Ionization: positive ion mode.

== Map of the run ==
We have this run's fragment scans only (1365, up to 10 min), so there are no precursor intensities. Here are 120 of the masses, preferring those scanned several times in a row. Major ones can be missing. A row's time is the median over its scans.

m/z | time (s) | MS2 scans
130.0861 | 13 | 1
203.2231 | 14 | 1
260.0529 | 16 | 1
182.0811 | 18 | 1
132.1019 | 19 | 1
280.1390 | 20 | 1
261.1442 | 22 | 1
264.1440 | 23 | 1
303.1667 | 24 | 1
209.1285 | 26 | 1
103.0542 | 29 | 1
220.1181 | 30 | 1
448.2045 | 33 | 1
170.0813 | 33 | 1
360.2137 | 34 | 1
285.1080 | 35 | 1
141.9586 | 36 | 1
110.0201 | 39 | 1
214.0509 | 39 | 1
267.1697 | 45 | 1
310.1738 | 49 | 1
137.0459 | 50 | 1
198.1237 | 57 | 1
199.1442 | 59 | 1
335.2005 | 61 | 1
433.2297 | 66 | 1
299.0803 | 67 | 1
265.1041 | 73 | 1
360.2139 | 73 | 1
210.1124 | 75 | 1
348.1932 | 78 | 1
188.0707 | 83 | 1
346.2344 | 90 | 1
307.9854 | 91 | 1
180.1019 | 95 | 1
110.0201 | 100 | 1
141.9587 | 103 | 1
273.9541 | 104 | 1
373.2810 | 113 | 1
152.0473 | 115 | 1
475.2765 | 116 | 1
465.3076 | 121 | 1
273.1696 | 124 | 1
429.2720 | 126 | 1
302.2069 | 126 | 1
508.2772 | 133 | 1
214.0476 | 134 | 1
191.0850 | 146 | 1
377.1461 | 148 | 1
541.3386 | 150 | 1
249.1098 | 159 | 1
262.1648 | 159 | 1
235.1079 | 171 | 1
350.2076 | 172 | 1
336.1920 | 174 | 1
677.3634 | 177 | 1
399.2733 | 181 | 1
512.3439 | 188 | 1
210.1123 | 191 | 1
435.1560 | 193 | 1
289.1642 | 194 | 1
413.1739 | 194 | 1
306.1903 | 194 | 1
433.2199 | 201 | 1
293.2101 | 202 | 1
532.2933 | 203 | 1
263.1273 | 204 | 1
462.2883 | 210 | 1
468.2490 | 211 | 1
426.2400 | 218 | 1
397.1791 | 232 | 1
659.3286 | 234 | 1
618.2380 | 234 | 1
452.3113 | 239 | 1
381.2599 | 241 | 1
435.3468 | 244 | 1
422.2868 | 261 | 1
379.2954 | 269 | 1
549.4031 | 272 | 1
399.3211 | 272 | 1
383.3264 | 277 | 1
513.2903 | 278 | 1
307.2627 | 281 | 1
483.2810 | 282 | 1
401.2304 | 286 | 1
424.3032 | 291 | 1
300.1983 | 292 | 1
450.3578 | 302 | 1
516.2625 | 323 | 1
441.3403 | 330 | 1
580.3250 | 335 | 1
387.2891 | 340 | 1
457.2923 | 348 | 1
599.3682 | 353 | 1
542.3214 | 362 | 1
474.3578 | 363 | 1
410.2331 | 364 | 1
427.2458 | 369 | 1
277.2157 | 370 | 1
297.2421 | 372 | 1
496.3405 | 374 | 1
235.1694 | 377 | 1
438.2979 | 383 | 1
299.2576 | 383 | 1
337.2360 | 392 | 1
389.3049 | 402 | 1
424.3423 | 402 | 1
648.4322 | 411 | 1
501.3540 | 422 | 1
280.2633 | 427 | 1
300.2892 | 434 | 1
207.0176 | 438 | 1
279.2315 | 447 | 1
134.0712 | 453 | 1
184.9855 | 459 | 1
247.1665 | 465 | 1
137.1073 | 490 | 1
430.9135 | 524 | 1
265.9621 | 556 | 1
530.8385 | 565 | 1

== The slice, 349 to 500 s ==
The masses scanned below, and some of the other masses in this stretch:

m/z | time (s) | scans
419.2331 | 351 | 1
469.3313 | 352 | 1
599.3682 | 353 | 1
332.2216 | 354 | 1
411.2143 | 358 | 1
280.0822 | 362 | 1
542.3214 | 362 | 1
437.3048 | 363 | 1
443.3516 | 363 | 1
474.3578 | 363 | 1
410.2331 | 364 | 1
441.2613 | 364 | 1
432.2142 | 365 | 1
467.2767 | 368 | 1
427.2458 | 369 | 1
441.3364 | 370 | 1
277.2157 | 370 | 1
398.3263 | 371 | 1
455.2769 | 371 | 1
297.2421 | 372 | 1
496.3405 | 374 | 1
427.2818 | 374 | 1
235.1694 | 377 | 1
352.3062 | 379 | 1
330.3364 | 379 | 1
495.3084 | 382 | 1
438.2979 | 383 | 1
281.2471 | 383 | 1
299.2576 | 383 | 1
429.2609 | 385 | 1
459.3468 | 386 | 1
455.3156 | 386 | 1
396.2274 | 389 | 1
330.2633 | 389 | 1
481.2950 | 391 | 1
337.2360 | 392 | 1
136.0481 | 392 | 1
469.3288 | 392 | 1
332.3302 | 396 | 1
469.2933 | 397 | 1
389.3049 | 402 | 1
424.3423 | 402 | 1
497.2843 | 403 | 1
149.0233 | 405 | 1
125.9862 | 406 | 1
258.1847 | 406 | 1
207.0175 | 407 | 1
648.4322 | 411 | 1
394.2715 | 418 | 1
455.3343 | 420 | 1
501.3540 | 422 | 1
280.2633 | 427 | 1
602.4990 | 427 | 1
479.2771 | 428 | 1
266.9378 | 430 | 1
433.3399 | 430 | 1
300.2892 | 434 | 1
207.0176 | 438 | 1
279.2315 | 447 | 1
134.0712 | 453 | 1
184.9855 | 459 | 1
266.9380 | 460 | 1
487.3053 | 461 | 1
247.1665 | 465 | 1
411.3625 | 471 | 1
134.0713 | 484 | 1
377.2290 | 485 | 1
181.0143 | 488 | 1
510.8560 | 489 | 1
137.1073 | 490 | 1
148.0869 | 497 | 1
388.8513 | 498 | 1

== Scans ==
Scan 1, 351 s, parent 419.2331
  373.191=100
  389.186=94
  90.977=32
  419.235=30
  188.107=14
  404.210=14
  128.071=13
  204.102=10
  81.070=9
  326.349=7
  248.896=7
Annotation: Neutral losses: C2H6O to 373.191. Small ions: 81.070 C6H9+.

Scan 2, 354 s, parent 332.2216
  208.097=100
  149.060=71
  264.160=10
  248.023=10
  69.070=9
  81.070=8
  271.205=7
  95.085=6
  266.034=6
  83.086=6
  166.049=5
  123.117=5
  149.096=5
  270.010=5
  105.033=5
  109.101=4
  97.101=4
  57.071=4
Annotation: Tentative composition C20H30NO3+. Estimated probability 0.82.
Peak assignments:
- 271.205 = C19H27O+ (CH3NO2 lost)
- 264.160 = C15H22NO3+ (C5H8 lost)
- 208.097 = C11H14NO3+
- 166.049 = C8H8NO3+
- 149.096 = C10H13O+
- 149.060 = C9H9O2+
- 123.117 = C9H15+
- 109.101 = C8H13+
- 105.033 = C7H5O+
- 97.101 = C7H13+
- 95.085 = C7H11+
- 83.086 = C6H11+
- 81.070 = C6H9+
- 69.070 = C5H9+
- 57.071 = C4H9+

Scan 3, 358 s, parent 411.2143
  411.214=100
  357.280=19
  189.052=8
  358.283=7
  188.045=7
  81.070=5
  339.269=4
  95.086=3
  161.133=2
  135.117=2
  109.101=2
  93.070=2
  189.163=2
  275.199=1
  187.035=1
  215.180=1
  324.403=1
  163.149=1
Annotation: Tentative composition C23H32NaO5+. A better scan would help confirm this.

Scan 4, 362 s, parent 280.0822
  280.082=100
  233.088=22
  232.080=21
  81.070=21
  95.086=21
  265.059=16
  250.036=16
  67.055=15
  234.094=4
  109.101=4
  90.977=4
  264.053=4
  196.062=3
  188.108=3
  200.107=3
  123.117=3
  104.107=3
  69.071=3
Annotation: Tentative composition C14H18NOS2+. Estimated probability 0.55.
Structure candidates for C14H17NOS2 [M+H]+, most likely first:
- CCc1c(SC)sc(N)c1-c1cccc(OC)c1 (0.07)
- CCc1c(SC)sc(N)c1-c1ccc(OC)cc1 (0.05)
- none of these (0.88)
Peak assignments:
- 280.082 = C14H18NOS2+ (precursor)
- 265.059 = C13H15NOS2+•
- 264.053 = C13H14NOS2+ (CH4 lost)
- 250.036 = C12H12NOS2+ (C2H6 lost)
- 234.094 = C13H16NOS+ (CH2S lost)
- 233.088 = C13H15NOS+•
- 232.080 = C13H14NOS+ (CH4S lost)
- 200.107 = C13H14NO+ (CH4S2 lost)
- 188.108 = C12H14NO+ (C2H4S2 lost)
- 123.117 = C9H15+
- 109.101 = C8H13+
- 95.086 = C7H11+
- 81.070 = C6H9+
- 69.071 = C5H9+
- 67.055 = C5H7+

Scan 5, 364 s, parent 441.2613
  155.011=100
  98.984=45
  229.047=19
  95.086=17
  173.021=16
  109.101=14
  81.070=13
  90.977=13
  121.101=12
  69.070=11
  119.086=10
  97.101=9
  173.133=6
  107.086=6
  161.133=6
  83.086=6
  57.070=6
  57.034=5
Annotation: Tentatively the lipid LPG O-14:1 (C20H41O8P, [M+H]+). Estimated probability 0.61.
Peak assignments:
- 229.047 = C6H14O7P+
- 173.133 = C13H17+
- 173.021 = C3H10O6P+
- 161.133 = C12H17+
- 155.011 = C3H8O5P+
- 121.101 = C9H13+
- 119.086 = C9H11+
- 109.101 = C8H13+
- 107.086 = C8H11+
- 98.984 = H4O4P+
- 97.101 = C7H13+
- 95.086 = C7H11+
- 83.086 = C6H11+
- 81.070 = C6H9+
- 69.070 = C5H9+
- 57.070 = C4H9+
- 57.034 = C3H5O+

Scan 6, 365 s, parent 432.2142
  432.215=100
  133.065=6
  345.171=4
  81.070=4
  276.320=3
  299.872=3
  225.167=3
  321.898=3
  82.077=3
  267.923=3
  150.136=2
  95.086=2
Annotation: Ion C25H31NNaO4+, likely [M+Na]+ of C25H31NO4; structure open. Another ion of the same compound would help confirm this. Estimated probability 0.85.
Peak assignments:
- 432.215 = C25H31NNaO4+ (precursor)
- 133.065 = C9H9O+
- 95.086 = C7H11+
- 81.070 = C6H9+

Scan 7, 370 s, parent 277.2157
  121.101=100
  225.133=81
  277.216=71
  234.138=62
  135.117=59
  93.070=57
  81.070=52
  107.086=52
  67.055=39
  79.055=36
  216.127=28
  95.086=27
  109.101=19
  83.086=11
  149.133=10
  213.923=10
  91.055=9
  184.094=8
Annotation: Tentative composition C18H29O2+. Estimated probability 0.87.
Peak assignments:
- 277.216 = C18H29O2+ (precursor)
- 149.133 = C11H17+
- 135.117 = C10H15+
- 121.101 = C9H13+
- 109.101 = C8H13+
- 107.086 = C8H11+
- 95.086 = C7H11+
- 93.070 = C7H9+
- 91.055 = C7H7+
- 83.086 = C6H11+
- 81.070 = C6H9+
- 79.055 = C6H7+
- 67.055 = C5H7+

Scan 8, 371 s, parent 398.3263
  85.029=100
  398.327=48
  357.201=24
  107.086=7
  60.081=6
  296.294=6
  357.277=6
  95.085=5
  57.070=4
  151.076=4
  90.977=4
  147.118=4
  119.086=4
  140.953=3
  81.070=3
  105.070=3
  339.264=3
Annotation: Ion C23H44NO4+, likely [M]+ of C23H44NO4; structure open. Estimated probability 0.75. Class: Fatty Acyls.
Peak assignments:
- 398.327 = C23H44NO4+ (precursor)
- 296.294 = C19H38NO+
- 151.076 = C9H11O2+
- 107.086 = C8H11+
- 95.085 = C7H11+
- 85.029 = C4H5O2+
- 60.081 = C3H10N+
- 57.070 = C4H9+

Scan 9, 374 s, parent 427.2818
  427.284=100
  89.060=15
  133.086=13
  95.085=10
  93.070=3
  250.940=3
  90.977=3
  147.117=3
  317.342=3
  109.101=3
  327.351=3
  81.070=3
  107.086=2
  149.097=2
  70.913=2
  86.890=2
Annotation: Tentative composition C27H39O4+. A better scan would help confirm this. Estimated probability 0.68.
Peak assignments:
- 427.284 = C27H39O4+ (precursor)
- 149.097 = C10H13O+
- 147.117 = C11H15+
- 109.101 = C8H13+
- 107.086 = C8H11+
- 95.085 = C7H11+
- 93.070 = C7H9+
- 81.070 = C6H9+

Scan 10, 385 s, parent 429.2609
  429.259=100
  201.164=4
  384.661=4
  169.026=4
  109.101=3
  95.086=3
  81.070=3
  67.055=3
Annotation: Tentative composition C24H38NaO5+. Estimated probability 0.65.
Peak assignments:
- 429.259 = C24H38NaO5+ (precursor)
- 201.164 = C15H21+
- 169.026 = C9H6NaO2+
- 109.101 = C8H13+
- 95.086 = C7H11+
- 81.070 = C6H9+
- 67.055 = C5H7+

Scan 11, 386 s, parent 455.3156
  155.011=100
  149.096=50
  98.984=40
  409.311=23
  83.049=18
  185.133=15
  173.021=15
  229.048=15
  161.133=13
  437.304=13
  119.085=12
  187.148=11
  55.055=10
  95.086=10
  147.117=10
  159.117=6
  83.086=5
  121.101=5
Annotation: Tentative composition C29H43O4+.

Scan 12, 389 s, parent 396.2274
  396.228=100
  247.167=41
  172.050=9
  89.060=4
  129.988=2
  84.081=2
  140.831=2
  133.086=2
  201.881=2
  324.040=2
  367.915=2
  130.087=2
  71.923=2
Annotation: Tentative formulas, best first: C23H30N3O3+ 0.63. If right, neutral C23H29N3O3, [M+H]+. Assuming C23H30N3O3+: fragment formulas: 172.050 C9H6N3O+, 130.087 C6H12NO2+, 84.081 C5H10N+.

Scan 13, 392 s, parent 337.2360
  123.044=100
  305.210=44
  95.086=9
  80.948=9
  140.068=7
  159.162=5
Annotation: Tentative composition C20H33O4+. Estimated probability 0.59.
Peak assignments:
- 305.210 = C19H29O3+ (CH4O lost)
- 123.044 = C7H7O2+
- 95.086 = C7H11+

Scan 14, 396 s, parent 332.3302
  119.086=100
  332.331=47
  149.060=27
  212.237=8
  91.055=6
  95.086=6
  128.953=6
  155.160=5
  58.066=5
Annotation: [M]+ of C23H42N; probably dodecyl-[(4-ethylphenyl)methyl]-dimethylazanium, CCCCCCCCCCCC[N+](C)(C)Cc1ccc(CC)cc1 or a near isomer. Estimated probability 0.74. Class: Benzene and substituted derivatives.
Peak assignments:
- 332.331 = C23H42N+ (precursor)
- 212.237 = C14H30N+
- 119.086 = C9H11+
- 95.086 = C7H11+
- 91.055 = C7H7+
- 58.066 = C3H8N+

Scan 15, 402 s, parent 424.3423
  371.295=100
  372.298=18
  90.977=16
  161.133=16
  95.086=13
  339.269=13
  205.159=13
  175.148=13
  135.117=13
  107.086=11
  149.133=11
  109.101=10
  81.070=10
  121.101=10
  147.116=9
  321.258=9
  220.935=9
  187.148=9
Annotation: [M+NH4]+ of C25H42O4; probably Methyl Deoxycholate, COC(=O)CCC(C)C1CCC2C3CCC4CC(O)CCC4(C)C3CC(O)C12C or a near isomer. Estimated probability 0.86. Class: Steroids and steroid derivatives.
Structure candidates for C25H42O4 [M+NH4]+, most likely first:
- Methyl Deoxycholate, COC(=O)CCC(C)C1CCC2C3CCC4CC(O)CCC4(C)C3CC(O)C12C (0.38)
- COC(=O)CCC(C)C1CCC2C3C(O)CC4CC(O)CCC4(C)C3CCC12C (0.08)
- COC(=O)CCC(C)C1CCC2C3CC(O)C4CC(O)CCC4(C)C3CCC12C (0.04)
- COC(=O)CCC(C)C1CCC2C3CCC4CC(O)CCC4(C)C3C(O)CC12C (0.03)
- none of these (0.47)
Peak assignments:
- 371.295 = C25H39O2+ (2 H2O + NH3 lost)
- 339.269 = C24H35O+
- 321.258 = C24H33+
- 205.159 = C14H21O+
- 187.148 = C14H19+
- 175.148 = C13H19+
- 161.133 = C12H17+
- 149.133 = C11H17+
- 147.116 = C11H15+
- 135.117 = C10H15+
- 121.101 = C9H13+
- 109.101 = C8H13+
- 107.086 = C8H11+
- 95.086 = C7H11+
- 81.070 = C6H9+

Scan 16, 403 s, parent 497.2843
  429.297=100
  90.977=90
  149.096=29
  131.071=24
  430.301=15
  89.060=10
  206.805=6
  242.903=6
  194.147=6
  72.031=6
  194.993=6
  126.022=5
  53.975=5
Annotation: Small ions: 149.096 C10H13O+, 131.071 C6H11O3+, 89.060 C4H9O2+.

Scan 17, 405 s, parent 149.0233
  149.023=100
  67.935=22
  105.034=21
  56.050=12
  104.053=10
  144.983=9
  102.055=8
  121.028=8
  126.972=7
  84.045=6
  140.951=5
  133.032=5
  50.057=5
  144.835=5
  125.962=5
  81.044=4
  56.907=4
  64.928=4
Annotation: Tentative composition C8H5O3+. A better scan would help confirm this.

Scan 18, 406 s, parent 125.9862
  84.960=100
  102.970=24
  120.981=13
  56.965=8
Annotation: Reads as calcium adduct ion (CaC3H4NO2+). Estimated probability 0.65.

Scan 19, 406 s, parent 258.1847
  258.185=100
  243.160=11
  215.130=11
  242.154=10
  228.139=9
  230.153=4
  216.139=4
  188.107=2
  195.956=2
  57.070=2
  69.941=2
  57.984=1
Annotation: Composition C17H24NO+; not identified further. Estimated probability 0.99.
Peak assignments:
- 258.185 = C17H24NO+ (precursor)
- 242.154 = C16H20NO+ (CH4 lost)
- 230.153 = C15H20NO+ (C2H4 lost)
- 228.139 = C15H18NO+ (C2H6 lost)
- 216.139 = C14H18NO+ (C3H6 lost)
- 215.130 = C14H17NO+•
- 188.107 = C12H14NO+ (C5H10 lost)
- 57.070 = C4H9+

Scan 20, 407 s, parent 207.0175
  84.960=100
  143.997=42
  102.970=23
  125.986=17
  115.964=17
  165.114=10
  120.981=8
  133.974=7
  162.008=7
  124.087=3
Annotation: Likely inorganic or metal-containing ion. Estimated probability 0.80.

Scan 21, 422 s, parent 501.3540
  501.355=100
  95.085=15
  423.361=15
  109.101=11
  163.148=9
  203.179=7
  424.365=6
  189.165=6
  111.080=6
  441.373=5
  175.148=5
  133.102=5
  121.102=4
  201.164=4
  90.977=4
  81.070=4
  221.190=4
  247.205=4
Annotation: Tentative composition C29H50NaO5+. Estimated probability 0.50.
Peak assignments:
- 501.355 = C29H50NaO5+ (precursor)
- 423.361 = C28H48NaO+ (CH2O4 lost)
- 247.205 = C17H27O+
- 221.190 = C15H25O+
- 203.179 = C15H23+
- 201.164 = C15H21+
- 189.165 = C14H21+
- 175.148 = C13H19+
- 163.148 = C12H19+
- 133.102 = C10H13+
- 121.102 = C9H13+
- 111.080 = C7H11O+
- 109.101 = C8H13+
- 95.085 = C7H11+
- 81.070 = C6H9+

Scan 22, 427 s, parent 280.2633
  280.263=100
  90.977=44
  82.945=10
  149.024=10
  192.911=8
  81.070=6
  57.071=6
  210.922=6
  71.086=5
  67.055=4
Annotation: Composition C18H34NO+; not identified further. A better scan would help confirm this.

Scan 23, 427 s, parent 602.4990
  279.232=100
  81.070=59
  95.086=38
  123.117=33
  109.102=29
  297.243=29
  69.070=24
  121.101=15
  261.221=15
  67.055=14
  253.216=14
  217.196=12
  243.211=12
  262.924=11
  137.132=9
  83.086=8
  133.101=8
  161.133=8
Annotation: Ion C34H68NO7+, likely [M+NH4]+ of C34H64O7; structure open. Estimated probability 0.89.
Peak assignments:
- 297.243 = C18H33O3+
- 279.232 = C18H31O2+
- 261.221 = C18H29O+
- 253.216 = C16H29O2+
- 243.211 = C18H27+
- 217.196 = C16H25+
- 161.133 = C12H17+
- 137.132 = C10H17+
- 133.101 = C10H13+
- 123.117 = C9H15+
- 121.101 = C9H13+
- 109.102 = C8H13+
- 95.086 = C7H11+
- 83.086 = C6H11+
- 81.070 = C6H9+
- 69.070 = C5H9+
- 67.055 = C5H7+

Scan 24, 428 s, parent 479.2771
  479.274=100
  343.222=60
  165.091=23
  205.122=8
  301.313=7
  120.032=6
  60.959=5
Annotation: Tentative composition C28H40NaO5+. Another ion of the same compound would help confirm this.

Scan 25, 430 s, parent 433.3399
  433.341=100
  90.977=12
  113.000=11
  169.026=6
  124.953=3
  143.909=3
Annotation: Tentative composition C26H45N2O3+. A better scan would help confirm this.

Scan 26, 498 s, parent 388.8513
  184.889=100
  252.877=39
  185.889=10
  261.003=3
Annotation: Likely inorganic or metal-containing ion. Estimated probability 0.80.

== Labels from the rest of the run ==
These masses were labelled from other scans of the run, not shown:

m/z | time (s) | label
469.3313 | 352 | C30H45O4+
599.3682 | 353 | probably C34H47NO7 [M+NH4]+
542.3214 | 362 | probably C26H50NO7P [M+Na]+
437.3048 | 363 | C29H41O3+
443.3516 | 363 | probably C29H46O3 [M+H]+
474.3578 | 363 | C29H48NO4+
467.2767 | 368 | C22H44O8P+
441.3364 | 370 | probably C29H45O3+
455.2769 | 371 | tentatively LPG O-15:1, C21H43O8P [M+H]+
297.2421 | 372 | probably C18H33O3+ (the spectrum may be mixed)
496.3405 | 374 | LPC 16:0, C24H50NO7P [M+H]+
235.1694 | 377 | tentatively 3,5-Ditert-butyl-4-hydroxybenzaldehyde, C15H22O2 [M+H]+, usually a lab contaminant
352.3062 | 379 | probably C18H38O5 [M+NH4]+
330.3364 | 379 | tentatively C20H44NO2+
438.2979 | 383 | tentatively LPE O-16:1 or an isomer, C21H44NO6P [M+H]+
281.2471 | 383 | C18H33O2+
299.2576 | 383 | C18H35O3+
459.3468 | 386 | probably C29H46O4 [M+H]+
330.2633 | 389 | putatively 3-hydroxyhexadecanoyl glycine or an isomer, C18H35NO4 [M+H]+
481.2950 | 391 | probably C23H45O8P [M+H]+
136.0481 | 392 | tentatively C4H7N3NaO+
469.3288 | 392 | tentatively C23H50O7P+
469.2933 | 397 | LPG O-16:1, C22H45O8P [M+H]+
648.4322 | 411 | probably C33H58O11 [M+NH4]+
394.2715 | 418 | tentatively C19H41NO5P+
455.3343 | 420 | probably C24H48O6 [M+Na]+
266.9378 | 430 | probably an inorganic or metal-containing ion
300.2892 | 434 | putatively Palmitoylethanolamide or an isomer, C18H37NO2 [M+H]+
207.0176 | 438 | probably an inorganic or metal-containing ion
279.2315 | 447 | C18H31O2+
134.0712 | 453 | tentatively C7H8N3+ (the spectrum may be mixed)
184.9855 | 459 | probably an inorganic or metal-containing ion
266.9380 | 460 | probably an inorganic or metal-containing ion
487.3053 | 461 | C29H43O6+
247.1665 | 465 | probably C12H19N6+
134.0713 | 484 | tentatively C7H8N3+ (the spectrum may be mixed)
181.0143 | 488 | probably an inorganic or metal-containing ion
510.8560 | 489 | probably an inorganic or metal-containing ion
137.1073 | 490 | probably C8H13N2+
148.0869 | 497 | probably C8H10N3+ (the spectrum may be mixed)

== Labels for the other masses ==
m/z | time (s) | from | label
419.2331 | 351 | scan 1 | not assigned
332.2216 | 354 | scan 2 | tentatively C20H30NO3+
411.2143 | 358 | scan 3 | tentatively C23H32NaO5+
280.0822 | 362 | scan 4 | tentatively C14H18NOS2+
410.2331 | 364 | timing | probably [M+H]+ of the molecule that gives 432.2142 (C25H31NO4)
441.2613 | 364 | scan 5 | tentatively LPG O-14:1, C20H41O8P [M+H]+
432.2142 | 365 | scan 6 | probably C25H31NO4 [M+Na]+
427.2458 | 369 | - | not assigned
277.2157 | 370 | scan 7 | tentatively C18H29O2+
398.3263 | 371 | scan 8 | probably C23H44NO4 [M]+
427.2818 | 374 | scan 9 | tentatively C27H39O4+
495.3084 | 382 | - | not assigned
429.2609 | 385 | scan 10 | tentatively C24H38NaO5+
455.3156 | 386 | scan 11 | tentatively C29H43O4+
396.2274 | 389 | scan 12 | not assigned
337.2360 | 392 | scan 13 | tentatively C20H33O4+
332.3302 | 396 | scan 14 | likely dodecyl-[(4-ethylphenyl)methyl]-dimethylazanium or an isomer, C23H42N [M]+, usually a lab contaminant
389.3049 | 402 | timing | probably [M+H-H2O]+ of the molecule that gives 424.3423 (likely Methyl Deoxycholate or an isomer)
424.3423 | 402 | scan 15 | likely Methyl Deoxycholate or an isomer, C25H42O4 [M+NH4]+
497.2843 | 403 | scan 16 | not assigned
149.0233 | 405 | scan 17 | tentatively C8H5O3+
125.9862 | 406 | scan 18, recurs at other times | probably a calcium adduct ion (perhaps background, or a peak's tail)
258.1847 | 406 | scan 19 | C17H24NO+
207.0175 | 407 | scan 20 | probably an inorganic or metal-containing ion
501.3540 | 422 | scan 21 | tentatively C29H50NaO5+
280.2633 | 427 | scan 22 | probably C18H34NO+
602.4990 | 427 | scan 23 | probably C34H64O7 [M+NH4]+
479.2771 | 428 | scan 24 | tentatively C28H40NaO5+
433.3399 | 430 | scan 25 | tentatively C26H45N2O3+
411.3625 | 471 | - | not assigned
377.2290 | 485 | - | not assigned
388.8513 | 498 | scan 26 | probably an inorganic or metal-containing ion

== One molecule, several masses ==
- At 365 s, 2 masses probably come from one molecule, C25H31NO4: 432.2142 [M+Na]+ and 410.2331 [M+H]+.
- At 402 s, 2 masses probably come from one molecule, likely Methyl Deoxycholate or an isomer (C25H42O4): 424.3423 [M+NH4]+ and 389.3049 [M+H-H2O]+.